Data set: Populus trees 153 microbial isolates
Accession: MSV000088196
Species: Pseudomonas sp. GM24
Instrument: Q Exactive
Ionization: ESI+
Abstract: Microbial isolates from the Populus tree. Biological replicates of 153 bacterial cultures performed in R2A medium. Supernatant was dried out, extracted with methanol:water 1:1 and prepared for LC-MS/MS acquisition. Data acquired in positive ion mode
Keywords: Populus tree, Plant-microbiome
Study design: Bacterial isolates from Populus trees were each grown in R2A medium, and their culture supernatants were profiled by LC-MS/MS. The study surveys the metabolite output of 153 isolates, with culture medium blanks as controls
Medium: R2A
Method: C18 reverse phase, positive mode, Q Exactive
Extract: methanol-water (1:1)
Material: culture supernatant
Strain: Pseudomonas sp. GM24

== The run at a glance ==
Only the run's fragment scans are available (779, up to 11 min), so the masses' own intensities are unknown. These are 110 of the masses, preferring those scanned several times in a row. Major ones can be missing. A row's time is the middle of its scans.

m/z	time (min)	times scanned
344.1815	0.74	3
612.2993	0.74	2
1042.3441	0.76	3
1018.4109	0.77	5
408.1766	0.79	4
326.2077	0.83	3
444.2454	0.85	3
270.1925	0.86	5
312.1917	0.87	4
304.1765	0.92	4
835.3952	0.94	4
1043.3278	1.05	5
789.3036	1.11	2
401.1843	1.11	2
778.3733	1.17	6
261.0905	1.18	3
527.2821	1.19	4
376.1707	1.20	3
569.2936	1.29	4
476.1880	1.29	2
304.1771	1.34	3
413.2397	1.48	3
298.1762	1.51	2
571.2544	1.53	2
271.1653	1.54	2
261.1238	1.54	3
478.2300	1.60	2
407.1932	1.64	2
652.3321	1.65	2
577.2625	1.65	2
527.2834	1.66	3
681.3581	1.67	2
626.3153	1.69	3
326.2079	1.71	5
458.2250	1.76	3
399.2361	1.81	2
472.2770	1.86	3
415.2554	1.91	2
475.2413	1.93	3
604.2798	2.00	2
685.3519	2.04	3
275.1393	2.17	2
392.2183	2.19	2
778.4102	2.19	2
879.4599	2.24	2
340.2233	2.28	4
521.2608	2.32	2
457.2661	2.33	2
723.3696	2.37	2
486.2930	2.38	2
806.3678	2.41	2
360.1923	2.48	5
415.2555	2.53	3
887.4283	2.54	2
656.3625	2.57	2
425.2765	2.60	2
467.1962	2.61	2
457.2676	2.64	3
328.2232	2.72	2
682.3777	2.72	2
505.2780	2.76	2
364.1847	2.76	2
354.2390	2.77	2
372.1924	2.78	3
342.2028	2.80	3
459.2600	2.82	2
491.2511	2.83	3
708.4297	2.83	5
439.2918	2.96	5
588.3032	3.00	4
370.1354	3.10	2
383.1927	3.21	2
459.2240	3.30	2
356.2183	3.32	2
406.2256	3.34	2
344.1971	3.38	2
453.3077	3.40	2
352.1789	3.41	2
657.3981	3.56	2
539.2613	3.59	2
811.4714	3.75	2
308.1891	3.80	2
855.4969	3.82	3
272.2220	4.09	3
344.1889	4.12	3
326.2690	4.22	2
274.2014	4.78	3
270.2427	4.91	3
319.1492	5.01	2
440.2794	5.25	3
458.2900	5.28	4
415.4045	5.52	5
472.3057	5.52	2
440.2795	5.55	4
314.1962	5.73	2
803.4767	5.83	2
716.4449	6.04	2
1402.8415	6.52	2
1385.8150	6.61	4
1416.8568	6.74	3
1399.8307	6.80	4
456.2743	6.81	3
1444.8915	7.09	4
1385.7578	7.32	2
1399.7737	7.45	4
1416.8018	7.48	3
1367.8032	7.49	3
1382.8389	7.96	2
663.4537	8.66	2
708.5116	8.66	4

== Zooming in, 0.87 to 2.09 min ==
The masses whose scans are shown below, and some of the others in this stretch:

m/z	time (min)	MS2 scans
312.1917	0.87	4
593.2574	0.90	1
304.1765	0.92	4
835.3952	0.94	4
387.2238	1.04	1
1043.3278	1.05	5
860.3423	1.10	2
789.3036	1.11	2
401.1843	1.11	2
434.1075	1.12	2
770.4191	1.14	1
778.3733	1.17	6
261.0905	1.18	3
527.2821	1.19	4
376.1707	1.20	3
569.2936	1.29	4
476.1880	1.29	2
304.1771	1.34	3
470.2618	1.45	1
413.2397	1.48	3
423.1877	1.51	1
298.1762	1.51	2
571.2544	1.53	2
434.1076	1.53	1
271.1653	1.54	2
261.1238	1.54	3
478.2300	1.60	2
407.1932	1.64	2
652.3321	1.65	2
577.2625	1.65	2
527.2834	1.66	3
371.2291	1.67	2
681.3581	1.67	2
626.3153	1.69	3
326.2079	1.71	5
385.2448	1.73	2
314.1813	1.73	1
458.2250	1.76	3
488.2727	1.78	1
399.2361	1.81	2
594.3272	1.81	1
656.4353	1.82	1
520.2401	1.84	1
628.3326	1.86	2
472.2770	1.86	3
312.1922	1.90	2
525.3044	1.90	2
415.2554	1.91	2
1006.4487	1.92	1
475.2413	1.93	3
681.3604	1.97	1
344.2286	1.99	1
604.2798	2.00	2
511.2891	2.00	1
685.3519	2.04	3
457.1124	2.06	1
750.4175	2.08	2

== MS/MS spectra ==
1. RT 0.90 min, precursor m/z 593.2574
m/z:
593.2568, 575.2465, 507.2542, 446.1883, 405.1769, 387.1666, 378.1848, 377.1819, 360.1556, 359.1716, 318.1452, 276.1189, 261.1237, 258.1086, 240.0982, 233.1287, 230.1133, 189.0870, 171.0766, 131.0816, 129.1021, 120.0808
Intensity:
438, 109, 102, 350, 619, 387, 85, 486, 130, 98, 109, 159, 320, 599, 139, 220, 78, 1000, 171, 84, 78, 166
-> Likely formula C26H36N6O10 ([M+H]+, ion C26H37N6O10+).
Assigned peaks: 593.2568 = C26H37N6O10+ precursor; 575.2465 = C26H35N6O9+ loss of H2O; 446.1883 = C17H28N5O9+; 360.1556 = C18H22N3O5+; 318.1452 = C16H20N3O4+; 276.1189 = C10H18N3O6+; 261.1237 = C14H17N2O3+; 258.1086 = C10H16N3O5+; 240.0982 = C10H14N3O4+; 233.1287 = C13H17N2O2+; 230.1133 = C9H16N3O4+; 189.0870 = C7H13N2O4+; 171.0766 = C7H11N2O3+; 131.0816 = C5H11N2O2+; 129.1021 = C6H13N2O+; 120.0808 = C8H10N+

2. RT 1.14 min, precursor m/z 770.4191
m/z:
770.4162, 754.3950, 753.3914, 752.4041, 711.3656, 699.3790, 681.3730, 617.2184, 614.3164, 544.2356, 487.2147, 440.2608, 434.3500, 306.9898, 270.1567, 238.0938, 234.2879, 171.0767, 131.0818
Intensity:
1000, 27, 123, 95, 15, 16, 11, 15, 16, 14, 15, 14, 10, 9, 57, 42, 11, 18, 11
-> Neutral losses: NH3 to 753.3914. Small ions: 171.0767 C7H11N2O3+, 131.0818 C5H11N2O2+. No formula scored well. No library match.

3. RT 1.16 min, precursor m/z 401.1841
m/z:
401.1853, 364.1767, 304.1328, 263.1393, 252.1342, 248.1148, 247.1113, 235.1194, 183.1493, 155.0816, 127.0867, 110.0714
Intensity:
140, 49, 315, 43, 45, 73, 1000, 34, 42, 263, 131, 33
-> Likely formula C17H28N4O5S ([M+H]+, ion C17H29N4O5S+). Class: Polypeptides.
Chance of each structure for C17H28N4O5S [M+H]+: 0.22 CSCCC(NC(=O)C1CCCN1C(=O)CNC(=O)C1CCCN1)C(=O)O (in silico); 0.78 other
Assigned peaks: 401.1853 = C17H29N4O5S+ precursor; 304.1328 = C12H22N3O4S+ loss of C5H7NO; 263.1393 = C14H19N2O3+; 252.1342 = C12H18N3O3+; 247.1113 = C10H19N2O3S+; 183.1493 = C10H19N2O+; 155.0816 = C7H11N2O2+; 127.0867 = C6H11N2O+

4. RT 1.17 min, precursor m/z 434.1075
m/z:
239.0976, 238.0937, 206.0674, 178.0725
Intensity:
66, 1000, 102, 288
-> Likely formula C14H20N5O9P ([M+H]+, ion C14H21N5O9P+).
Chance of each structure for C14H20N5O9P [M+H]+: 0.20 COC(=O)C(C)Nc1nc2c(ncn2C2CC(O)C(COP(=O)(O)O)O2)c(=O)[nH]1 (in silico); 0.80 other
Assigned peaks: 238.0937 = C9H12N5O3+; 206.0674 = C8H8N5O2+; 178.0725 = C7H8N5O+

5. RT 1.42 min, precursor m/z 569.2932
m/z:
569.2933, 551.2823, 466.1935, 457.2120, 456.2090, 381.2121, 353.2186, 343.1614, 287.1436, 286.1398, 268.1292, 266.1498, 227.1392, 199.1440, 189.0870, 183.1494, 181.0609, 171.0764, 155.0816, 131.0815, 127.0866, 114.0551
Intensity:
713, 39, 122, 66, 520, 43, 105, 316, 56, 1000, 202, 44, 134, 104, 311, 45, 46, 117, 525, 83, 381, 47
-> Likely formula C25H40N6O9 ([M+H]+, ion C25H41N6O9+).
Assigned peaks: 569.2933 = C25H41N6O9+ precursor; 466.1935 = C20H28N5O8+; 456.2090 = C19H30N5O8+; 343.1614 = C14H23N4O6+; 286.1398 = C12H20N3O5+; 268.1292 = C12H18N3O4+; 266.1498 = C13H20N3O3+; 227.1392 = C11H19N2O3+; 199.1440 = C10H19N2O2+; 189.0870 = C7H13N2O4+; 183.1494 = C10H19N2O+; 181.0609 = C8H9N2O3+; 171.0764 = C7H11N2O3+; 155.0816 = C7H11N2O2+; 131.0815 = C5H11N2O2+; 127.0866 = C6H11N2O+; 114.0551 = C5H8NO2+

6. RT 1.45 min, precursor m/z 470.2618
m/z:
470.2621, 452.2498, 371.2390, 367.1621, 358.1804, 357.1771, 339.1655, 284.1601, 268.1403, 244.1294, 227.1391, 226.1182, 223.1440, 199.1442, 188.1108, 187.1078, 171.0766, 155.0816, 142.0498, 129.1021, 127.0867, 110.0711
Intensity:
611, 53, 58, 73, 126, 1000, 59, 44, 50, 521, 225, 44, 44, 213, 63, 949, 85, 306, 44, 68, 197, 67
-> Likely formula C21H35N5O7 ([M+H]+, ion C21H36N5O7+).
Assigned peaks: 470.2621 = C21H36N5O7+ precursor; 452.2498 = C21H34N5O6+ loss of H2O; 367.1621 = C16H23N4O6+; 357.1771 = C15H25N4O6+; 339.1655 = C15H23N4O5+; 284.1601 = C13H22N3O4+; 244.1294 = C10H18N3O4+; 227.1391 = C11H19N2O3+; 226.1182 = C10H16N3O3+; 223.1440 = C12H19N2O2+; 199.1442 = C10H19N2O2+; 187.1078 = C8H15N2O3+; 171.0766 = C7H11N2O3+; 155.0816 = C7H11N2O2+; 142.0498 = C6H8NO3+; 129.1021 = C6H13N2O+; 127.0867 = C6H11N2O+; 110.0711 = C5H8N3+

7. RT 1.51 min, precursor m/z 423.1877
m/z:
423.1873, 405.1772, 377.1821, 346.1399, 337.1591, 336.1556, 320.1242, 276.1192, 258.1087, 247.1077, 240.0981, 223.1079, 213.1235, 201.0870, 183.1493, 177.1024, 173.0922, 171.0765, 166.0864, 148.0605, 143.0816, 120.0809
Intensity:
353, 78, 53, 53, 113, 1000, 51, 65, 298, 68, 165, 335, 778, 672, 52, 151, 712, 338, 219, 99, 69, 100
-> Likely formula C19H26N4O7 ([M+H]+, ion C19H27N4O7+).
Assigned peaks: 423.1873 = C19H27N4O7+ precursor; 405.1772 = C19H25N4O6+ loss of H2O; 377.1821 = C18H25N4O5+ loss of CH2O2; 346.1399 = C17H20N3O5+ loss of C2H7NO2; 336.1556 = C16H22N3O5+ loss of C3H5NO2; 320.1242 = C15H18N3O5+; 276.1192 = C10H18N3O6+; 258.1087 = C10H16N3O5+; 247.1077 = C13H15N2O3+; 240.0981 = C10H14N3O4+; 223.1079 = C11H15N2O3+; 213.1235 = C10H17N2O3+; 201.0870 = C8H13N2O4+; 183.1493 = C10H19N2O+; 177.1024 = C10H13N2O+; 173.0922 = C7H13N2O3+; 171.0765 = C7H11N2O3+; 166.0864 = C9H12NO2+; 148.0605 = C5H10NO4+; 143.0816 = C6H11N2O2+; 120.0809 = C8H10N+

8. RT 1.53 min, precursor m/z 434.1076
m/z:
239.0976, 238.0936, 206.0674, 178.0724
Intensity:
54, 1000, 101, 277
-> Likely formula C14H20N5O9P ([M+H]+, ion C14H21N5O9P+).
Chance of each structure for C14H20N5O9P [M+H]+: 0.20 COC(=O)C(C)Nc1nc2c(ncn2C2CC(O)C(COP(=O)(O)O)O2)c(=O)[nH]1 (in silico); 0.80 other
Assigned peaks: 238.0936 = C9H12N5O3+; 206.0674 = C8H8N5O2+; 178.0724 = C7H8N5O+

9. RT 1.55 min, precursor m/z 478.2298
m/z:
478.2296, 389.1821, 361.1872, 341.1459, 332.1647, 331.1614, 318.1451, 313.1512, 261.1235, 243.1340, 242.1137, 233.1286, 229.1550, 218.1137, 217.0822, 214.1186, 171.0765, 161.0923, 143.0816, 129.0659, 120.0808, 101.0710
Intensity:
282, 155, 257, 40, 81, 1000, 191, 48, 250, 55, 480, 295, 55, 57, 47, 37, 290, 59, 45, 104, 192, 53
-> Likely formula C22H31N5O7 ([M+H]+, ion C22H32N5O7+).
Assigned peaks: 478.2296 = C22H32N5O7+ precursor; 389.1821 = C19H25N4O5+ loss of C3H7NO2; 361.1872 = C18H25N4O4+; 341.1459 = C14H21N4O6+; 331.1614 = C13H23N4O6+; 318.1451 = C16H20N3O4+; 313.1512 = C13H21N4O5+; 261.1235 = C14H17N2O3+; 243.1340 = C11H19N2O4+; 242.1137 = C10H16N3O4+; 233.1286 = C13H17N2O2+; 229.1550 = C11H21N2O3+; 218.1137 = C8H16N3O4+; 217.0822 = C8H13N2O5+; 171.0765 = C7H11N2O3+; 161.0923 = C6H13N2O3+; 143.0816 = C6H11N2O2+; 129.0659 = C5H9N2O2+; 120.0808 = C8H10N+; 101.0710 = C4H9N2O+

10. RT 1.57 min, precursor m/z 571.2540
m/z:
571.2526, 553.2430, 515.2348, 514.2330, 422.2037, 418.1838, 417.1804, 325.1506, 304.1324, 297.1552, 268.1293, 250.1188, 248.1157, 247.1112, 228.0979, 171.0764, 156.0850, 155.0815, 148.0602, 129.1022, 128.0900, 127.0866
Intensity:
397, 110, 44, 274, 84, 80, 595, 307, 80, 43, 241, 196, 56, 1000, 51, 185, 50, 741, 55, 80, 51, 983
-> Likely formula C24H38N6O8S ([M+H]+, ion C24H39N6O8S+). Class: Polypeptides.
Chance of each structure for C24H38N6O8S [M+H]+: 0.12 CSCCC(NC(=O)C1CCCN1C(=O)CNC(=O)C1CC(O)CN1C(=O)C1CCCN1C(=O)CN)C(=O)O (in silico); 0.88 other
Assigned peaks: 571.2526 = C24H39N6O8S+ precursor; 553.2430 = C24H37N6O7S+ loss of H2O; 514.2330 = C22H36N5O7S+ loss of C2H3NO; 422.2037 = C19H28N5O6+; 417.1804 = C17H29N4O6S+; 325.1506 = C14H21N4O5+; 268.1293 = C12H18N3O4+; 250.1188 = C12H16N3O3+; 228.0979 = C9H14N3O4+; 171.0764 = C7H11N2O3+; 155.0815 = C7H11N2O2+; 148.0602 = C5H10NO4+; 129.1022 = C6H13N2O+; 127.0866 = C6H11N2O+

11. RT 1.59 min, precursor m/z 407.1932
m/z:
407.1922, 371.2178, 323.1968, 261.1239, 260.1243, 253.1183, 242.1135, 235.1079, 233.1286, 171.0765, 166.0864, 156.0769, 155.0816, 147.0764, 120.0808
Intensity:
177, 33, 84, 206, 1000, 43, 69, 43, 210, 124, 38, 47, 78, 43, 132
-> Likely formula C19H26N4O6 ([M+H]+, ion C19H27N4O6+). Class: Polypeptides.
Assigned peaks: 407.1922 = C19H27N4O6+ precursor; 323.1968 = C17H27N2O4+ loss of C2N2O2; 261.1239 = C14H17N2O3+; 260.1243 = C10H18N3O5+; 253.1183 = C12H17N2O4+; 242.1135 = C10H16N3O4+; 235.1079 = C12H15N2O3+; 233.1286 = C13H17N2O2+; 171.0765 = C7H11N2O3+; 156.0769 = C6H10N3O2+; 155.0816 = C7H11N2O2+; 147.0764 = C5H11N2O3+; 120.0808 = C8H10N+

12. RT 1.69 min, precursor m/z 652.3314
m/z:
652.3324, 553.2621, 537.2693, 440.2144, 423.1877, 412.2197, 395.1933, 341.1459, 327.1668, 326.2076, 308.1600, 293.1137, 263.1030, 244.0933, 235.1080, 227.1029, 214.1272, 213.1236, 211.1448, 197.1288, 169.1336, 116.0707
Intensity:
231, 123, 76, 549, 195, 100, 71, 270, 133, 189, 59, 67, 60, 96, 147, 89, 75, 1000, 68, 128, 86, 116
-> Likely formula C29H45N7O10 ([M+H]+, ion C29H46N7O10+).
Assigned peaks: 652.3324 = C29H46N7O10+ precursor; 553.2621 = C24H37N6O9+ loss of C5H9NO; 440.2144 = C19H30N5O7+; 423.1877 = C19H27N4O7+; 395.1933 = C18H27N4O6+; 341.1459 = C14H21N4O6+; 327.1668 = C14H23N4O5+; 326.2076 = C16H28N3O4+; 308.1600 = C15H22N3O4+; 263.1030 = C13H15N2O4+; 244.0933 = C9H14N3O5+; 235.1080 = C12H15N2O3+; 227.1029 = C10H15N2O4+; 213.1236 = C10H17N2O3+; 211.1448 = C11H19N2O2+; 197.1288 = C10H17N2O2+; 169.1336 = C9H17N2O+; 116.0707 = C5H10NO2+

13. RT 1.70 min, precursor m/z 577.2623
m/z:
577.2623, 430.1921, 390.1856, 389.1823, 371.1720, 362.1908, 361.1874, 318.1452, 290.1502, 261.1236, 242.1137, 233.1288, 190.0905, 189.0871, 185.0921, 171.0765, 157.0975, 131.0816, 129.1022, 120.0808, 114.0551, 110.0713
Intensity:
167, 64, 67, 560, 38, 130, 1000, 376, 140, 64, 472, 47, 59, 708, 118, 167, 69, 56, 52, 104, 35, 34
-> Likely formula C26H36N6O9 ([M+H]+, ion C26H37N6O9+).
Assigned peaks: 577.2623 = C26H37N6O9+ precursor; 430.1921 = C17H28N5O8+; 318.1452 = C16H20N3O4+; 290.1502 = C15H20N3O3+; 261.1236 = C14H17N2O3+; 242.1137 = C10H16N3O4+; 233.1288 = C13H17N2O2+; 189.0871 = C7H13N2O4+; 185.0921 = C8H13N2O3+; 171.0765 = C7H11N2O3+; 157.0975 = C7H13N2O2+; 131.0816 = C5H11N2O2+; 129.1022 = C6H13N2O+; 120.0808 = C8H10N+

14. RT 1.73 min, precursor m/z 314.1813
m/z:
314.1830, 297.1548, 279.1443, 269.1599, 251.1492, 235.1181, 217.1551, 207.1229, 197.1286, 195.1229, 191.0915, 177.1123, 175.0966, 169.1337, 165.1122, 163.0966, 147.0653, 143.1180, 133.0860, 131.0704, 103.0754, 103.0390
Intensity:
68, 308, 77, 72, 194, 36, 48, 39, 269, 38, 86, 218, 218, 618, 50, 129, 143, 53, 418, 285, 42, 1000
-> Likely formula C12H24O8 ([M+NH4]+, ion C12H28NO8+).
Assigned peaks: 314.1830 = C12H28NO8+ precursor; 297.1548 = C12H25O8+ loss of NH3; 279.1443 = C12H23O7+ loss of H2O + NH3; 269.1599 = C11H25O7+ loss of CH3NO; 251.1492 = C11H23O6+ loss of CH5NO2; 177.1123 = C8H17O4+; 165.1122 = C7H17O4+; 163.0966 = C7H15O4+; 147.0653 = C6H11O4+; 133.0860 = C6H13O3+; 131.0704 = C6H11O3+; 103.0754 = C5H11O2+; 103.0390 = C4H7O3+

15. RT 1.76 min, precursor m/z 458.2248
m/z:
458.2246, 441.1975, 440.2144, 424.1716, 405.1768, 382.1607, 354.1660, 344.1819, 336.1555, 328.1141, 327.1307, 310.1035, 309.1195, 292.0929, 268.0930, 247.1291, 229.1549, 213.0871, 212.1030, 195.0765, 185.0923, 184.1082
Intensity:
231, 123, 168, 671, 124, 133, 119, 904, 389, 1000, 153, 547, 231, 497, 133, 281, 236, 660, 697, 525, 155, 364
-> Likely formula C19H31N5O8 ([M+H]+, ion C19H32N5O8+).
Assigned peaks: 458.2246 = C19H32N5O8+ precursor; 441.1975 = C19H29N4O8+ loss of NH3; 440.2144 = C19H30N5O7+ loss of H2O; 405.1768 = C19H25N4O6+ loss of 2 H2O + NH3; 382.1607 = C17H24N3O7+ loss of C2H8N2O; 354.1660 = C16H24N3O6+; 344.1819 = C15H26N3O6+; 336.1555 = C16H22N3O5+; 328.1141 = C13H18N3O7+; 327.1307 = C13H19N4O6+; 310.1035 = C13H16N3O6+; 309.1195 = C13H17N4O5+; 268.0930 = C11H14N3O5+; 247.1291 = C10H19N2O5+; 229.1549 = C11H21N2O3+; 213.0871 = C9H13N2O4+; 212.1030 = C9H14N3O3+; 195.0765 = C9H11N2O3+; 185.0923 = C8H13N2O3+; 184.1082 = C8H14N3O2+

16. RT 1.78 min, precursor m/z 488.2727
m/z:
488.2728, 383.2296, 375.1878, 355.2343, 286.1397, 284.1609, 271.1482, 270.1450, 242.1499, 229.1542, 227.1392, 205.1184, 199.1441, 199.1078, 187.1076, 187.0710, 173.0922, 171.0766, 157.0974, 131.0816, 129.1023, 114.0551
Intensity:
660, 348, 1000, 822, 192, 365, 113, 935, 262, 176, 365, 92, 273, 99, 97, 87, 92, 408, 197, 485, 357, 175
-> Likely formula C21H37N5O8 ([M+H]+, ion C21H38N5O8+). Class: Polypeptides.
Assigned peaks: 488.2728 = C21H38N5O8+ precursor; 383.2296 = C18H31N4O5+; 375.1878 = C15H27N4O7+; 286.1397 = C12H20N3O5+; 284.1609 = C13H22N3O4+; 270.1450 = C12H20N3O4+; 242.1499 = C11H20N3O3+; 229.1542 = C11H21N2O3+; 227.1392 = C11H19N2O3+; 205.1184 = C8H17N2O4+; 199.1441 = C10H19N2O2+; 199.1078 = C9H15N2O3+; 187.1076 = C8H15N2O3+; 187.0710 = C7H11N2O4+; 173.0922 = C7H13N2O3+; 171.0766 = C7H11N2O3+; 157.0974 = C7H13N2O2+; 131.0816 = C5H11N2O2+; 129.1023 = C6H13N2O+; 114.0551 = C5H8NO2+

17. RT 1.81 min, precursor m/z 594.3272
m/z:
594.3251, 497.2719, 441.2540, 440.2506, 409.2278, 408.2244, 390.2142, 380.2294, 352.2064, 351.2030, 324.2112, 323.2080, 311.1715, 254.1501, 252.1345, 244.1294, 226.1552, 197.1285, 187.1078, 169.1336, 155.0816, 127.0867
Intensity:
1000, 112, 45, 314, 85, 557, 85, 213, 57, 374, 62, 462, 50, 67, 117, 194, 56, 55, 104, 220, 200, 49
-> Likely formula C27H43N7O8 ([M+H]+, ion C27H44N7O8+). Class: Polypeptides.
Assigned peaks: 594.3251 = C27H44N7O8+ precursor; 497.2719 = C22H37N6O7+ loss of C5H7NO; 440.2506 = C20H34N5O6+; 408.2244 = C19H30N5O5+; 254.1501 = C12H20N3O3+; 252.1345 = C12H18N3O3+; 244.1294 = C10H18N3O4+; 226.1552 = C11H20N3O2+; 197.1285 = C10H17N2O2+; 187.1078 = C8H15N2O3+; 169.1336 = C9H17N2O+; 155.0816 = C7H11N2O2+; 127.0867 = C6H11N2O+

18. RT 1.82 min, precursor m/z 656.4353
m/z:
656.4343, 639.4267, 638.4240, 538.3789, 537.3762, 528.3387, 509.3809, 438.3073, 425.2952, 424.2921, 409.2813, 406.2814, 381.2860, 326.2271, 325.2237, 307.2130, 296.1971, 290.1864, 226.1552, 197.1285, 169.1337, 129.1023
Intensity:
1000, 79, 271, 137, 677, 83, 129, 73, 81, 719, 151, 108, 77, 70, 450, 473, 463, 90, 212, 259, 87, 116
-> Likely formula C31H57N7O8 ([M+H]+, ion C31H58N7O8+).
Assigned peaks: 656.4343 = C31H58N7O8+ precursor; 638.4240 = C31H56N7O7+ loss of H2O; 537.3762 = C27H49N6O5+; 528.3387 = C25H46N5O7+; 296.1971 = C15H26N3O3+; 290.1864 = C16H24N3O2+; 226.1552 = C11H20N3O2+; 197.1285 = C10H17N2O2+; 169.1337 = C9H17N2O+; 129.1023 = C6H13N2O+

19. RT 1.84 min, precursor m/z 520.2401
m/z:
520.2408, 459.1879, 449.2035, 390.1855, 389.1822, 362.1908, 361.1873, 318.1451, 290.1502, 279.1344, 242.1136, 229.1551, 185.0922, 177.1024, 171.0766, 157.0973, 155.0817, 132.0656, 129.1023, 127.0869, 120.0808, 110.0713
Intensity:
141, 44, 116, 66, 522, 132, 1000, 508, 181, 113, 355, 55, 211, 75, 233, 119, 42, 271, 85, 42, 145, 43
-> Likely formula C24H33N5O8 ([M+H]+, ion C24H34N5O8+).
Chance of each structure for C24H33N5O8 [M+H]+: 0.17 CC(N)C(=O)N1CC(O)CC1C(=O)NCC(=O)NC(Cc1ccccc1)C(=O)N1CC(O)CC1C(=O)O (in silico); 0.83 other
Assigned peaks: 520.2408 = C24H34N5O8+ precursor; 459.1879 = C22H27N4O7+ loss of C2H7NO; 449.2035 = C21H29N4O7+ loss of C3H5NO; 389.1822 = C19H25N4O5+; 318.1451 = C16H20N3O4+; 290.1502 = C15H20N3O3+; 279.1344 = C14H19N2O4+; 242.1136 = C10H16N3O4+; 229.1551 = C11H21N2O3+; 185.0922 = C8H13N2O3+; 177.1024 = C10H13N2O+; 171.0766 = C7H11N2O3+; 157.0973 = C7H13N2O2+; 155.0817 = C7H11N2O2+; 132.0656 = C5H10NO3+; 129.1023 = C6H13N2O+; 127.0869 = C6H11N2O+; 120.0808 = C8H10N+; 110.0713 = C5H8N3+

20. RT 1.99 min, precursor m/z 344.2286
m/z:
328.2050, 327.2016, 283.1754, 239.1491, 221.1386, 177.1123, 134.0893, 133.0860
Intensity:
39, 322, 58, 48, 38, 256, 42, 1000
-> heptaethylene glycol, OCCOCCOCCOCCOCCOCCOCCO; C14H30O8, [M+NH4]+. No standard was run. Class: Organooxygen compounds.
Chance of each structure for C14H30O8 [M+NH4]+: 0.99 heptaethylene glycol, OCCOCCOCCOCCOCCOCCOCCO; 0.01 other
Assigned peaks: 327.2016 = C14H31O8+ loss of NH3; 283.1754 = C12H27O7+ loss of C2H7NO; 239.1491 = C10H23O6+; 177.1123 = C8H17O4+; 133.0860 = C6H13O3+

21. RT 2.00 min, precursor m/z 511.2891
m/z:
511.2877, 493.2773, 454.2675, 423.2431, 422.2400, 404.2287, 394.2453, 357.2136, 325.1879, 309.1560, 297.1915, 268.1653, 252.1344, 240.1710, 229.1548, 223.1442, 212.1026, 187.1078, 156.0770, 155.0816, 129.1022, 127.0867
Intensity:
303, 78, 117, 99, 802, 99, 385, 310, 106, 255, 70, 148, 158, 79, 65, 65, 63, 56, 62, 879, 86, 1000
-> Likely formula C23H38N6O7 ([M+H]+, ion C23H39N6O7+). Class: Polypeptides.
Assigned peaks: 511.2877 = C23H39N6O7+ precursor; 493.2773 = C23H37N6O6+ loss of H2O; 454.2675 = C21H36N5O6+ loss of C2H3NO; 422.2400 = C20H32N5O5+ loss of C3H7NO2; 404.2287 = C20H30N5O4+; 394.2453 = C19H32N5O4+; 357.2136 = C16H29N4O5+; 325.1879 = C15H25N4O4+; 309.1560 = C14H21N4O4+; 268.1653 = C13H22N3O3+; 252.1344 = C12H18N3O3+; 240.1710 = C12H22N3O2+; 229.1548 = C11H21N2O3+; 223.1442 = C12H19N2O2+; 212.1026 = C9H14N3O3+; 187.1078 = C8H15N2O3+; 156.0770 = C6H10N3O2+; 155.0816 = C7H11N2O2+; 129.1022 = C6H13N2O+; 127.0867 = C6H11N2O+

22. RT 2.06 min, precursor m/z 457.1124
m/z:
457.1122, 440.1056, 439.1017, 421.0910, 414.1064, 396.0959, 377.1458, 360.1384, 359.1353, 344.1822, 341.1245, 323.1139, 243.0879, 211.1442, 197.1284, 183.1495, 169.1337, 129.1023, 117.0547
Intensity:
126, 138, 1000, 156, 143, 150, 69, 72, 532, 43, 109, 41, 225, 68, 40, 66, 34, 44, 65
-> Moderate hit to flavin mononucleotide, OC(C(O)COP(=O)(O)O)C(O)Cn1c2nc(=O)nc(O)c-2nc2cc(C)c(C)cc21; C17H21N4O9P as [M+H]+. The formula is firmer than the structure. Belongs to Nucleosides, nucleotides, and analogues > Flavin nucleotides.
Assigned peaks: 457.1122 = C17H22N4O9P+ precursor; 439.1017 = C17H20N4O8P+ loss of H2O; 421.0910 = C17H18N4O7P+ loss of 2 H2O; 396.0959 = C16H19N3O7P+ loss of CH3NO2; 359.1353 = C17H19N4O5+ loss of H3PO4; 243.0879 = C12H11N4O2+

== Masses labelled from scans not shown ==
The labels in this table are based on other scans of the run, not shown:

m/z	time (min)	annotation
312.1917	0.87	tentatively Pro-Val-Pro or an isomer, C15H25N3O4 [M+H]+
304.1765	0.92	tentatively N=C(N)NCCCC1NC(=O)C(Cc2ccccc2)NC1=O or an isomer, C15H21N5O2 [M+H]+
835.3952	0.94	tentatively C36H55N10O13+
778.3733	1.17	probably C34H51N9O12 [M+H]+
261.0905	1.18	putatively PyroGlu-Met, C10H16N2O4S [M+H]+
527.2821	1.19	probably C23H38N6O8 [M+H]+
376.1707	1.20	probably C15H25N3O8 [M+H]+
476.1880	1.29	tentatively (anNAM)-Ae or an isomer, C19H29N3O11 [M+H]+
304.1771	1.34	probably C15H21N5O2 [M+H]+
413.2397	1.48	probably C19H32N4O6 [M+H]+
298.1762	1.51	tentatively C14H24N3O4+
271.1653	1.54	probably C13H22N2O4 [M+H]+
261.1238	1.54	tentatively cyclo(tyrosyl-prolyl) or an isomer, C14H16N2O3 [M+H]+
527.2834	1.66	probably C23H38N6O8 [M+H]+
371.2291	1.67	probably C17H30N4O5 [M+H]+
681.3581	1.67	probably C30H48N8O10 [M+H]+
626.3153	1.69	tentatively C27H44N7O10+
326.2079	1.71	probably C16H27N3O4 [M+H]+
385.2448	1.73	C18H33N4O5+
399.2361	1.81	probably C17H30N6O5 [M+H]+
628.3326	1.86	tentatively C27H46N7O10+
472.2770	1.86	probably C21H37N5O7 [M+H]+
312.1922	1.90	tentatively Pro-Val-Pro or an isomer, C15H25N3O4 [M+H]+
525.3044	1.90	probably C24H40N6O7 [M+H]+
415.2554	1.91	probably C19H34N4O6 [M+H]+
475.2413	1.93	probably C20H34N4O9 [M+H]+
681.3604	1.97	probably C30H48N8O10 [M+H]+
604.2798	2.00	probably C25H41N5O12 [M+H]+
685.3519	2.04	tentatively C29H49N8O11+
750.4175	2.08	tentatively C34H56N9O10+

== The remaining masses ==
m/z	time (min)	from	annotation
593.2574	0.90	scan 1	probably C26H36N6O10 [M+H]+
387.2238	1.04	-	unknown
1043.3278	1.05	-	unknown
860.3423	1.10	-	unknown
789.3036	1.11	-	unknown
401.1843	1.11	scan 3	probably C17H28N4O5S [M+H]+
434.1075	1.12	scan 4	probably C14H20N5O9P [M+H]+
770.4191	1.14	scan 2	unknown
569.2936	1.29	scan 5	probably C25H40N6O9 [M+H]+
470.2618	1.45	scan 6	probably C21H35N5O7 [M+H]+
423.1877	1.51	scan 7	probably C19H26N4O7 [M+H]+
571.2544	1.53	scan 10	probably C24H38N6O8S [M+H]+
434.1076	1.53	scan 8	probably C14H20N5O9P [M+H]+
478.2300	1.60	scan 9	probably C22H31N5O7 [M+H]+
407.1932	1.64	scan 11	probably C19H26N4O6 [M+H]+
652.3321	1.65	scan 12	probably C29H45N7O10 [M+H]+
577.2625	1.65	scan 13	probably C26H36N6O9 [M+H]+
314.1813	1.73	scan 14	probably C12H24O8 [M+NH4]+
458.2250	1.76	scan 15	probably C19H31N5O8 [M+H]+
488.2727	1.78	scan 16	probably C21H37N5O8 [M+H]+
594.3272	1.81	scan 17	probably C27H43N7O8 [M+H]+
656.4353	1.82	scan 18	probably C31H57N7O8 [M+H]+
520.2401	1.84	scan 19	probably C24H33N5O8 [M+H]+
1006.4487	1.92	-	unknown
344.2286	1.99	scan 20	heptaethylene glycol, C14H30O8 [M+NH4]+, usually a lab contaminant
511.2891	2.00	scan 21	probably C23H38N6O7 [M+H]+
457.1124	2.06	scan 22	tentatively flavin mononucleotide or an isomer, C17H21N4O9P [M+H]+